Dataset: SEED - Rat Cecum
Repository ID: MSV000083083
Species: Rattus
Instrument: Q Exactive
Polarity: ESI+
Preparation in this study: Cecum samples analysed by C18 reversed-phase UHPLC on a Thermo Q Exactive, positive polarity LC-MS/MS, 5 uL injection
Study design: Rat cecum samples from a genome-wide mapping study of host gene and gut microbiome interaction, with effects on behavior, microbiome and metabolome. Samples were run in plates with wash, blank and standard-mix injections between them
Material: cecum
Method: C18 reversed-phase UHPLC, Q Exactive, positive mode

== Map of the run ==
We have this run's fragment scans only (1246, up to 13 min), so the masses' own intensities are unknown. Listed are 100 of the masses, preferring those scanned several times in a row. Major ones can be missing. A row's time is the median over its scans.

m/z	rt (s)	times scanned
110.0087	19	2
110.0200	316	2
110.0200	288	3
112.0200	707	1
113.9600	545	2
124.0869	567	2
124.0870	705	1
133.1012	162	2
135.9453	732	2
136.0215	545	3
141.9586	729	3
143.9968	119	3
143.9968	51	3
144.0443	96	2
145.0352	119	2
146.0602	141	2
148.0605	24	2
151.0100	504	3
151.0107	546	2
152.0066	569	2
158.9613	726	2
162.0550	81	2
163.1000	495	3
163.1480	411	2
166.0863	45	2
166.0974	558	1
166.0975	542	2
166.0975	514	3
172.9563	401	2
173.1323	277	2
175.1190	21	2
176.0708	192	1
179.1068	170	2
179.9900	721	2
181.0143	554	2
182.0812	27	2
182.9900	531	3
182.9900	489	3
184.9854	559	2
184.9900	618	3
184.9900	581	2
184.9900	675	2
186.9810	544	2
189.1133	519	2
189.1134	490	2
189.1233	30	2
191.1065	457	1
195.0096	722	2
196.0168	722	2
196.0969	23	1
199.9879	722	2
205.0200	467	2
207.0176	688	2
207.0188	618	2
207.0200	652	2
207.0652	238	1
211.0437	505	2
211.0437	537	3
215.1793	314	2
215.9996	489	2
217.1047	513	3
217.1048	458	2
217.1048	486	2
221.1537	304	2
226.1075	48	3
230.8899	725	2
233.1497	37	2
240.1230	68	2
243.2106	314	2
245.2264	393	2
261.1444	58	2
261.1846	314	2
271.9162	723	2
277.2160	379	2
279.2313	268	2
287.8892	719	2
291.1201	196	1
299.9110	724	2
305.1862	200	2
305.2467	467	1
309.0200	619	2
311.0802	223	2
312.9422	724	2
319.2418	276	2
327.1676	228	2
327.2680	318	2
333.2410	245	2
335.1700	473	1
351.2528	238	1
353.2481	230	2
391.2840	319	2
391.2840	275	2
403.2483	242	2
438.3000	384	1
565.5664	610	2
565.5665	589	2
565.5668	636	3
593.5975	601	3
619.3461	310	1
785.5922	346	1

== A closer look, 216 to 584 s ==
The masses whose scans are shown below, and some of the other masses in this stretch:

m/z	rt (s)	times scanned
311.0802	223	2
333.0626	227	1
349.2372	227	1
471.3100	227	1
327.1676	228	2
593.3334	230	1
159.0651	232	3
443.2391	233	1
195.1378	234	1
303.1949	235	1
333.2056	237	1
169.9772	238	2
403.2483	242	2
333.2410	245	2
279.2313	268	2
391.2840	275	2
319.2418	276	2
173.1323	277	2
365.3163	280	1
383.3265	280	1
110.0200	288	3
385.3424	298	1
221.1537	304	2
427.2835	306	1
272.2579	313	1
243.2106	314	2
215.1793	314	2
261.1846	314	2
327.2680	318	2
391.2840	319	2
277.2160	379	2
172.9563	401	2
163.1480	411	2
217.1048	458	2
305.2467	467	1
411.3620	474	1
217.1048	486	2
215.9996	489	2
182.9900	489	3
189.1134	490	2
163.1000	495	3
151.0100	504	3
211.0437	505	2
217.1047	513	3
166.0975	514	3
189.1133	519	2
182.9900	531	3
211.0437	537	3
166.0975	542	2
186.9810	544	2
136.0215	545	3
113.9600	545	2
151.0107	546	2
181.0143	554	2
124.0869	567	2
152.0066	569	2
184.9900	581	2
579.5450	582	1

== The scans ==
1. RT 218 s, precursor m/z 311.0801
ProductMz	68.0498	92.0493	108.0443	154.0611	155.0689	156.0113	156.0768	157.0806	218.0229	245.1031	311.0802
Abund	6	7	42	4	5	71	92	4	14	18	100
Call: Putatively Sulfadimethoxine (C12H14N4O4S, [M+H]+): COc1cc(NS(=O)(=O)c2ccc(N)cc2)nc(OC)n1 Alternative with the same formula: Sulfadoxine (COc1ncnc(NS(=O)(=O)c2ccc(N)cc2)c1OC). (Benzene and substituted derivatives).
Annotated peaks:
- 311.0802 C12H15N4O4S+ (precursor)
- 245.1031 C12H13N4O2+
- 218.0229 C6H8N3O4S+
- 156.0768 C6H10N3O2+
- 156.0113 C6H6NO2S+
- 154.0611 C6H8N3O2+
- 108.0443 C6H6NO+
- 92.0493 C6H6N+

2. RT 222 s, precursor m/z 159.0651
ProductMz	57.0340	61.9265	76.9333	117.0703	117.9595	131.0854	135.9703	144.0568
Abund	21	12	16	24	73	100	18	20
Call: Best ion formula, uncertain: C7H11O4+. This scan alone may not settle the call.

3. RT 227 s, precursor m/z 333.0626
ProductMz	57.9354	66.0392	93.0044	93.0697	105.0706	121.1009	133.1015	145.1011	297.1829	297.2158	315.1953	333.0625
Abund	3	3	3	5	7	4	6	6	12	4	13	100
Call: Comes out with scan 1, and together they fit one molecule, C12H14N4O4S, as [M+H]+ there and [M+Na]+ here. That would make the ion C12H14N4NaO4S+.

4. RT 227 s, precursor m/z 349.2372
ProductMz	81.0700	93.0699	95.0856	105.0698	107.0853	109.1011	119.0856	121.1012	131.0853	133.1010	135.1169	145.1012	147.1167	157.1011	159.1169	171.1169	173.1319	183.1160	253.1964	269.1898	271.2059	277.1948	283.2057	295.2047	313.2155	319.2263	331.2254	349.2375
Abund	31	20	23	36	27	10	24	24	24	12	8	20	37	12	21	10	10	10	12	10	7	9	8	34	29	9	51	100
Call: [M+H]+ of C21H32O4; a weak lead is Alfadolone, CC12CC(=O)C3C(CCC4CC(O)CCC43C)C1CCC2C(=O)CO or something close to it. Estimated probability 0.68.
Structure candidates for C21H32O4 [M+H]+, most likely first:
- Alfadolone, CC12CC(=O)C3C(CCC4CC(O)CCC43C)C1CCC2C(=O)CO, p=0.46
- CC(=O)C1(O)CCC2C3CCC4CC(O)CCC4(C)C3C(=O)CC21C, p=0.20
- CC(=O)C1CCC2C3CCC4CC(O)C(O)CC4(C)C3C(=O)CC12C, p=0.07
- not listed, p=0.27
Annotated peaks:
- 349.2375 C21H33O4+ (precursor)
- 331.2254 C21H31O3+
- 319.2263 C20H31O3+
- 313.2155 C21H29O2+
- 295.2047 C21H27O+
- 283.2057 C20H27O+
- 277.1948 C21H25+
- 271.2059 C19H27O+
- 269.1898 C19H25O+
- 183.1160 C14H15+
- 173.1319 C13H17+
- 171.1169 C13H15+
- 159.1169 C12H15+
- 157.1011 C12H13+
- 147.1167 C11H15+
- 145.1012 C11H13+
- 135.1169 C10H15+
- 133.1010 C10H13+
- 131.0853 C10H11+
- 121.1012 C9H13+
- 119.0856 C9H11+
- 109.1011 C8H13+
- 107.0853 C8H11+
- 105.0698 C8H9+
- 95.0856 C7H11+
- 93.0699 C7H9+
- 81.0700 C6H9+

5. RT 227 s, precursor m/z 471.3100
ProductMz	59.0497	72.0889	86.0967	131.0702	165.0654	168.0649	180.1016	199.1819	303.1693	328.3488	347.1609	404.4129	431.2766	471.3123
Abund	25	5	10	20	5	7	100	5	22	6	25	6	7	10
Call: Small ions: 131.0702 C6H11O3+, 86.0967 C5H12N+, 59.0497 C3H7O+.

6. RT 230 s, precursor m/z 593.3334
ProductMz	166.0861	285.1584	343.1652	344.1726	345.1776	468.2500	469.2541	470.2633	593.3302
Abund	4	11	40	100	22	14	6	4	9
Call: Likely formula C33H44N4O6 ([M+H]+, ion C33H45N4O6+). Estimated probability 0.73.
Structure candidates for C33H44N4O6 [M+H]+, most likely first:
- CCC1=C(C)C(Cc2[nH]c(C=C3N=C(CC4NC(=O)C(C)C4CC)C(C)=C3CCC(=O)O)c(CCC(=O)O)c2C)NC1=O (in silico), p=0.16
- not listed, p=0.84
Annotated peaks:
- 593.3302 C33H45N4O6+ (precursor)
- 470.2633 C26H36N3O5+
- 468.2500 C26H34N3O5+
- 344.1726 C19H24N2O4+•
- 343.1652 C19H23N2O4+
- 285.1584 C17H21N2O2+
- 166.0861 C9H12NO2+

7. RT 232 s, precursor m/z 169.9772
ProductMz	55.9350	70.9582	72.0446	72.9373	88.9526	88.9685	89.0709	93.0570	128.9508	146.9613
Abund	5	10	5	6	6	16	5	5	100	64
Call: Likely inorganic or metal-containing ion. Estimated probability 0.80.

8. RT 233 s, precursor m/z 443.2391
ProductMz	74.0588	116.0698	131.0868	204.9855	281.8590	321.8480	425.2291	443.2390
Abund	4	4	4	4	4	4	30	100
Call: Ion formula C24H36NaO6+; adduct and structure open. This scan alone may not settle the call. Estimated probability 0.92.
Annotated peaks:
- 443.2390 C24H36NaO6+ (precursor)
- 425.2291 C24H34NaO5+

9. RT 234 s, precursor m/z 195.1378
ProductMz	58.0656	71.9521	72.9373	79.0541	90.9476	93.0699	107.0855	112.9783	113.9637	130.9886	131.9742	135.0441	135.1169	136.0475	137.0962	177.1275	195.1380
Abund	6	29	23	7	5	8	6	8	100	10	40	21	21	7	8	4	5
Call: Likely formula C12H18O2 ([M+H]+, ion C12H19O2+). Some main peaks are unassigned, so the spectrum may be mixed.

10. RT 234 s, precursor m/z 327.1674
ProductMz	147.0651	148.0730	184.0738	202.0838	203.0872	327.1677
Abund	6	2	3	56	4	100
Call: Best ion formula, uncertain: C17H24N2NaO3+. Estimated probability 0.69.
Annotated peaks:
- 327.1677 C17H24N2NaO3+ (precursor)
- 202.0838 C10H13NNaO2+
- 148.0730 C7H11NNaO+

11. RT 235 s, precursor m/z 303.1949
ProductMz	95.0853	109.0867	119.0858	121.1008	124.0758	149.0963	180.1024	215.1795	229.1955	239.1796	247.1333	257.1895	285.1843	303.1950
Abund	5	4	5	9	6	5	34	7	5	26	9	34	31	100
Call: Best ion formula, uncertain: C19H27O3+. Estimated probability 0.66.
Structure candidates for C19H26O3 [M+H]+, most likely first:
- CC12CCCC3(COC1=O)C1CCC4CC1(CCC23)CC4=O, p=0.14
- C=C1C2C3(C)CCCC2(COC3=O)C2CCC3CC12CC3O, p=0.05
- CC12CCCC3(OC1=O)C2CCC12CC(=O)C(CCC13C)C2, p=0.05
- not listed, p=0.76
Annotated peaks:
- 303.1950 C19H27O3+ (precursor)
- 285.1843 C19H25O2+
- 257.1895 C18H25O+
- 247.1333 C15H19O3+
- 239.1796 C18H23+
- 229.1955 C17H25+
- 215.1795 C16H23+
- 149.0963 C10H13O+
- 121.1008 C9H13+
- 119.0858 C9H11+
- 95.0853 C7H11+

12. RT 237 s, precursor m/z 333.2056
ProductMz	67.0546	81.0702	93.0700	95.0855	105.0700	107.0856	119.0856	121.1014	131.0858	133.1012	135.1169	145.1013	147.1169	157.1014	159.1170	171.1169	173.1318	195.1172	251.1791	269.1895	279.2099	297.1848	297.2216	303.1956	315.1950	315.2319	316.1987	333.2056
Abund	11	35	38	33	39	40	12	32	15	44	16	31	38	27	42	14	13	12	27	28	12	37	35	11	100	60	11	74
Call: Ion formula C20H29O4+; adduct and structure open. Estimated probability 1.00.
Annotated peaks:
- 333.2056 C20H29O4+ (precursor)
- 315.1950 C20H27O3+
- 303.1956 C19H27O3+
- 297.1848 C20H25O2+
- 269.1895 C19H25O+
- 251.1791 C19H23+
- 173.1318 C13H17+
- 171.1169 C13H15+
- 159.1170 C12H15+
- 157.1014 C12H13+
- 147.1169 C11H15+
- 145.1013 C11H13+
- 135.1169 C10H15+
- 133.1012 C10H13+
- 131.0858 C10H11+
- 121.1014 C9H13+
- 119.0856 C9H11+
- 107.0856 C8H11+
- 105.0700 C8H9+
- 95.0855 C7H11+
- 93.0700 C7H9+
- 81.0702 C6H9+
- 67.0546 C5H7+

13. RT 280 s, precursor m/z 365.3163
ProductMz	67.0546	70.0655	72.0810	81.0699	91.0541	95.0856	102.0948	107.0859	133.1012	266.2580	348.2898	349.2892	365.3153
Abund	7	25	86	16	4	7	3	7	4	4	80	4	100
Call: Ion formula C22H41N2O2+; adduct and structure open. Estimated probability 0.99.
Annotated peaks:
- 365.3153 C22H41N2O2+ (precursor)
- 348.2898 C22H38NO2+
- 133.1012 C10H13+
- 107.0859 C8H11+
- 95.0856 C7H11+
- 91.0541 C7H7+
- 81.0699 C6H9+
- 72.0810 C4H10N+
- 70.0655 C4H8N+
- 67.0546 C5H7+

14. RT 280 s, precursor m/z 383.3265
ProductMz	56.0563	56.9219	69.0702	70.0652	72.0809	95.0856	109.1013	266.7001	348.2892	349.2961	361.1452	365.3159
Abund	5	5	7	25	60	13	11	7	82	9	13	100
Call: Likely formula C22H42N2O3 ([M+H]+, ion C22H43N2O3+). Estimated probability 0.94.
Annotated peaks:
- 365.3159 C22H41N2O2+
- 348.2892 C22H38NO2+
- 109.1013 C8H13+
- 95.0856 C7H11+
- 72.0809 C4H10N+
- 70.0652 C4H8N+
- 69.0702 C5H9+

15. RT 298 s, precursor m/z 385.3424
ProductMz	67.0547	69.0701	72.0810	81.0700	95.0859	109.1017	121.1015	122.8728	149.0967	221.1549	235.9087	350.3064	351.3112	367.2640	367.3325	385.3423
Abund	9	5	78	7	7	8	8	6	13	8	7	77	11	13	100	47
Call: Likely formula C22H44N2O3 ([M+H]+, ion C22H45N2O3+). Estimated probability 0.95.
Annotated peaks:
- 385.3423 C22H45N2O3+ (precursor)
- 367.3325 C22H43N2O2+
- 350.3064 C22H40NO2+
- 149.0967 C10H13O+
- 121.1015 C9H13+
- 109.1017 C8H13+
- 95.0859 C7H11+
- 81.0700 C6H9+
- 72.0810 C4H10N+
- 69.0701 C5H9+
- 67.0547 C5H7+

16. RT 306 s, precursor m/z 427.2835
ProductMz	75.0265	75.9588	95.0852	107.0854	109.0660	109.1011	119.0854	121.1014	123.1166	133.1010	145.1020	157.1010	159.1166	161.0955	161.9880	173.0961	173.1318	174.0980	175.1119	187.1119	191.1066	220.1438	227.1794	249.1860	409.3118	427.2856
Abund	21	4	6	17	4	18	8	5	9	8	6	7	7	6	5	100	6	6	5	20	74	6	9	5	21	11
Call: Ion formula C27H39O4+; adduct and structure open. Estimated probability 1.00. Class: Steroids and steroid derivatives.
Annotated peaks:
- 427.2856 C27H39O4+ (precursor)
- 249.1860 C16H25O2+
- 227.1794 C17H23+
- 191.1066 C12H15O2+
- 187.1119 C13H15O+
- 175.1119 C12H15O+
- 173.1318 C13H17+
- 173.0961 C12H13O+
- 161.0955 C11H13O+
- 159.1166 C12H15+
- 157.1010 C12H13+
- 145.1020 C11H13+
- 133.1010 C10H13+
- 123.1166 C9H15+
- 121.1014 C9H13+
- 119.0854 C9H11+
- 109.1011 C8H13+
- 107.0854 C8H11+
- 95.0852 C7H11+

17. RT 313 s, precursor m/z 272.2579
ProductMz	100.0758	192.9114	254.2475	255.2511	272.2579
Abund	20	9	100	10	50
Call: Likely formula C16H33NO2 ([M+H]+, ion C16H34NO2+). Estimated probability 0.81.
Structure candidates for C16H33NO2 [M+H]+, most likely first:
- CCCCCCCCCCCCN1CCOC(O)C1 (in silico), p=0.11
- not listed, p=0.89
Annotated peaks:
- 272.2579 C16H34NO2+ (precursor)
- 254.2475 C16H32NO+
- 100.0758 C5H10NO+

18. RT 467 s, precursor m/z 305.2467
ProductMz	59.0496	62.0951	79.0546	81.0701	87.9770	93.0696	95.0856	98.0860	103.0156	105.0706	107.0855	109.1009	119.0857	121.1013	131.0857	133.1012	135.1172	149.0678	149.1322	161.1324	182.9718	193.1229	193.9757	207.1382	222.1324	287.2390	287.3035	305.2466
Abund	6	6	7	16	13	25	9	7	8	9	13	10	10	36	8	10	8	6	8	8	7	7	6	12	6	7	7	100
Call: Ion formula C20H33O2+; adduct and structure open. Estimated probability 1.00.
Annotated peaks:
- 305.2466 C20H33O2+ (precursor)
- 207.1382 C13H19O2+
- 193.1229 C12H17O2+
- 161.1324 C12H17+
- 149.1322 C11H17+
- 135.1172 C10H15+
- 133.1012 C10H13+
- 131.0857 C10H11+
- 121.1013 C9H13+
- 119.0857 C9H11+
- 109.1009 C8H13+
- 107.0855 C8H11+
- 105.0706 C8H9+
- 95.0856 C7H11+
- 93.0696 C7H9+
- 81.0701 C6H9+
- 79.0546 C6H7+
- 59.0496 C3H7O+

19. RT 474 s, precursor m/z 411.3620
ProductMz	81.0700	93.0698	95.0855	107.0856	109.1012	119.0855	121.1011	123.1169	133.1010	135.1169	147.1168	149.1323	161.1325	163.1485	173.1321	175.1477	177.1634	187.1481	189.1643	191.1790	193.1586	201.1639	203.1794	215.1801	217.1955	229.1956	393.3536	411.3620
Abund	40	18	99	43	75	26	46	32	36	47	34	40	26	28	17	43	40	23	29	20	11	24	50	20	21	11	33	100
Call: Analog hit: Soyaspongenol C | CC1(C)C=CC2(C)CCC3(C)C(=CCC4C5(C)CCC(O)C(C)(CO)C5CCC43C)C2C1 | [M+H]+ | delta -30.0106 | -CH2O. So [M+H]+ of C29H46O. The scaffold is a hypothesis.
Annotated peaks:
- 411.3620 C29H47O+ (precursor)
- 229.1956 C17H25+
- 217.1955 C16H25+
- 215.1801 C16H23+
- 203.1794 C15H23+
- 201.1639 C15H21+
- 191.1790 C14H23+
- 189.1643 C14H21+
- 187.1481 C14H19+
- 177.1634 C13H21+
- 175.1477 C13H19+
- 173.1321 C13H17+
- 163.1485 C12H19+
- 161.1325 C12H17+
- 149.1323 C11H17+
- 147.1168 C11H15+
- 135.1169 C10H15+
- 133.1010 C10H13+
- 123.1169 C9H15+
- 121.1011 C9H13+
- 119.0855 C9H11+
- 109.1012 C8H13+
- 107.0856 C8H11+
- 95.0855 C7H11+
- 93.0698 C7H9+
- 81.0700 C6H9+

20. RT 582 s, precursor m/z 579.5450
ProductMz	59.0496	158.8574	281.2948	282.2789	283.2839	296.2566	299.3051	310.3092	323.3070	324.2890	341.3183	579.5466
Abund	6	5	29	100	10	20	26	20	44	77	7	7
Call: Likely formula C36H70N2O3 ([M+H]+, ion C36H71N2O3+). Estimated probability 0.96. Class: Fatty Acyls.
Structure candidates for C36H70N2O3 [M+H]+, most likely first:
- CCCCCCCCCCCCCCCC(=O)NCCN(C(C)=O)C(=O)CCCCCCCCCCCCCCC (in silico), p=0.22
- not listed, p=0.78
Annotated peaks:
- 579.5466 C36H71N2O3+ (precursor)
- 324.2890 C20H38NO2+
- 323.3070 C20H39N2O+
- 310.3092 C20H40NO+
- 299.3051 C18H39N2O+
- 282.2789 C18H36NO+
- 281.2948 C18H37N2+
- 59.0496 C3H7O+

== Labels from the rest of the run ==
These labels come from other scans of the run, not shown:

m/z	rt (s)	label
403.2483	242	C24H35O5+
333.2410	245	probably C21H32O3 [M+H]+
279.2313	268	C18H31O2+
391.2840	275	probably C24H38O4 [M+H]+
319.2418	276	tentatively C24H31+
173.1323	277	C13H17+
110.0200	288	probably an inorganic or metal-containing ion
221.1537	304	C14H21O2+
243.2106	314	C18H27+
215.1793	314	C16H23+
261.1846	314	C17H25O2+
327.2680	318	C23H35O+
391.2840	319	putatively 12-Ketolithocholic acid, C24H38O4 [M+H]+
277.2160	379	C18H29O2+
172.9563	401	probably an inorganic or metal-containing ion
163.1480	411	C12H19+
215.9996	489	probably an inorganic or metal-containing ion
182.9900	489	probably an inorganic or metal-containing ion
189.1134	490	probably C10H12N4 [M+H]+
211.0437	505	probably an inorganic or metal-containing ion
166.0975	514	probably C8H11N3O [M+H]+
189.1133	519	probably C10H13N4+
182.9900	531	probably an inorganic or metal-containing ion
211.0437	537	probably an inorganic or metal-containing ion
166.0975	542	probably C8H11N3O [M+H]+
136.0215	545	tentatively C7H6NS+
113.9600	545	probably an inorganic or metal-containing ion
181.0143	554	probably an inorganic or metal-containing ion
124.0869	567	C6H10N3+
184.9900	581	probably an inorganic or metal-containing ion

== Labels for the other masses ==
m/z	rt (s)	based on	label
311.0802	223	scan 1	putatively Sulfadimethoxine or an isomer, C12H14N4O4S [M+H]+, often an added standard
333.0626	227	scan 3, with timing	probably [M+Na]+ of the molecule that gives 311.0802 (putatively Sulfadimethoxine or an isomer), often an added standard
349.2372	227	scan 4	tentatively Alfadolone or an isomer, C21H32O4 [M+H]+
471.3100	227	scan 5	not assigned
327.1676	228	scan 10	tentatively C17H24N2NaO3+
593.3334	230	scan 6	probably C33H44N4O6 [M+H]+
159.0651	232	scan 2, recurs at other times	tentatively C7H11O4+ (perhaps background, or a peak's tail)
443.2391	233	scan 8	probably C24H36NaO6+
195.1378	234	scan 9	probably C12H18O2 [M+H]+ (the spectrum may be mixed)
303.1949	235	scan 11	tentatively C19H27O3+
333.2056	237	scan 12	C20H29O4+
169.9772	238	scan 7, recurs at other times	probably an inorganic or metal-containing ion (perhaps background, or a peak's tail)
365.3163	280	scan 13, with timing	probably [M+H-H2O]+ of the molecule that gives 383.3265 (C22H42N2O3)
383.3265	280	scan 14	probably C22H42N2O3 [M+H]+
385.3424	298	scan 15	probably C22H44N2O3 [M+H]+
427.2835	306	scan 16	C27H39O4+
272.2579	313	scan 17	probably C16H33NO2 [M+H]+
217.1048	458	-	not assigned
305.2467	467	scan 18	C20H33O2+
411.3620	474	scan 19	probably C29H46O [M+H]+
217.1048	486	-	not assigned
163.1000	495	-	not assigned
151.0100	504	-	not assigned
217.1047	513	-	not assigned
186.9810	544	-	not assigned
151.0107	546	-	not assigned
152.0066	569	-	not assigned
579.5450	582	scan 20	probably C36H70N2O3 [M+H]+

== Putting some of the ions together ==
- At 223 s, 2 masses probably come from one molecule, putatively Sulfadimethoxine or an isomer (C12H14N4O4S), often an added standard: 311.0802 [M+H]+ and 333.0626 [M+Na]+.
- At 280 s, 2 masses probably come from one molecule, C22H42N2O3: 383.3265 [M+H]+ and 365.3163 [M+H-H2O]+.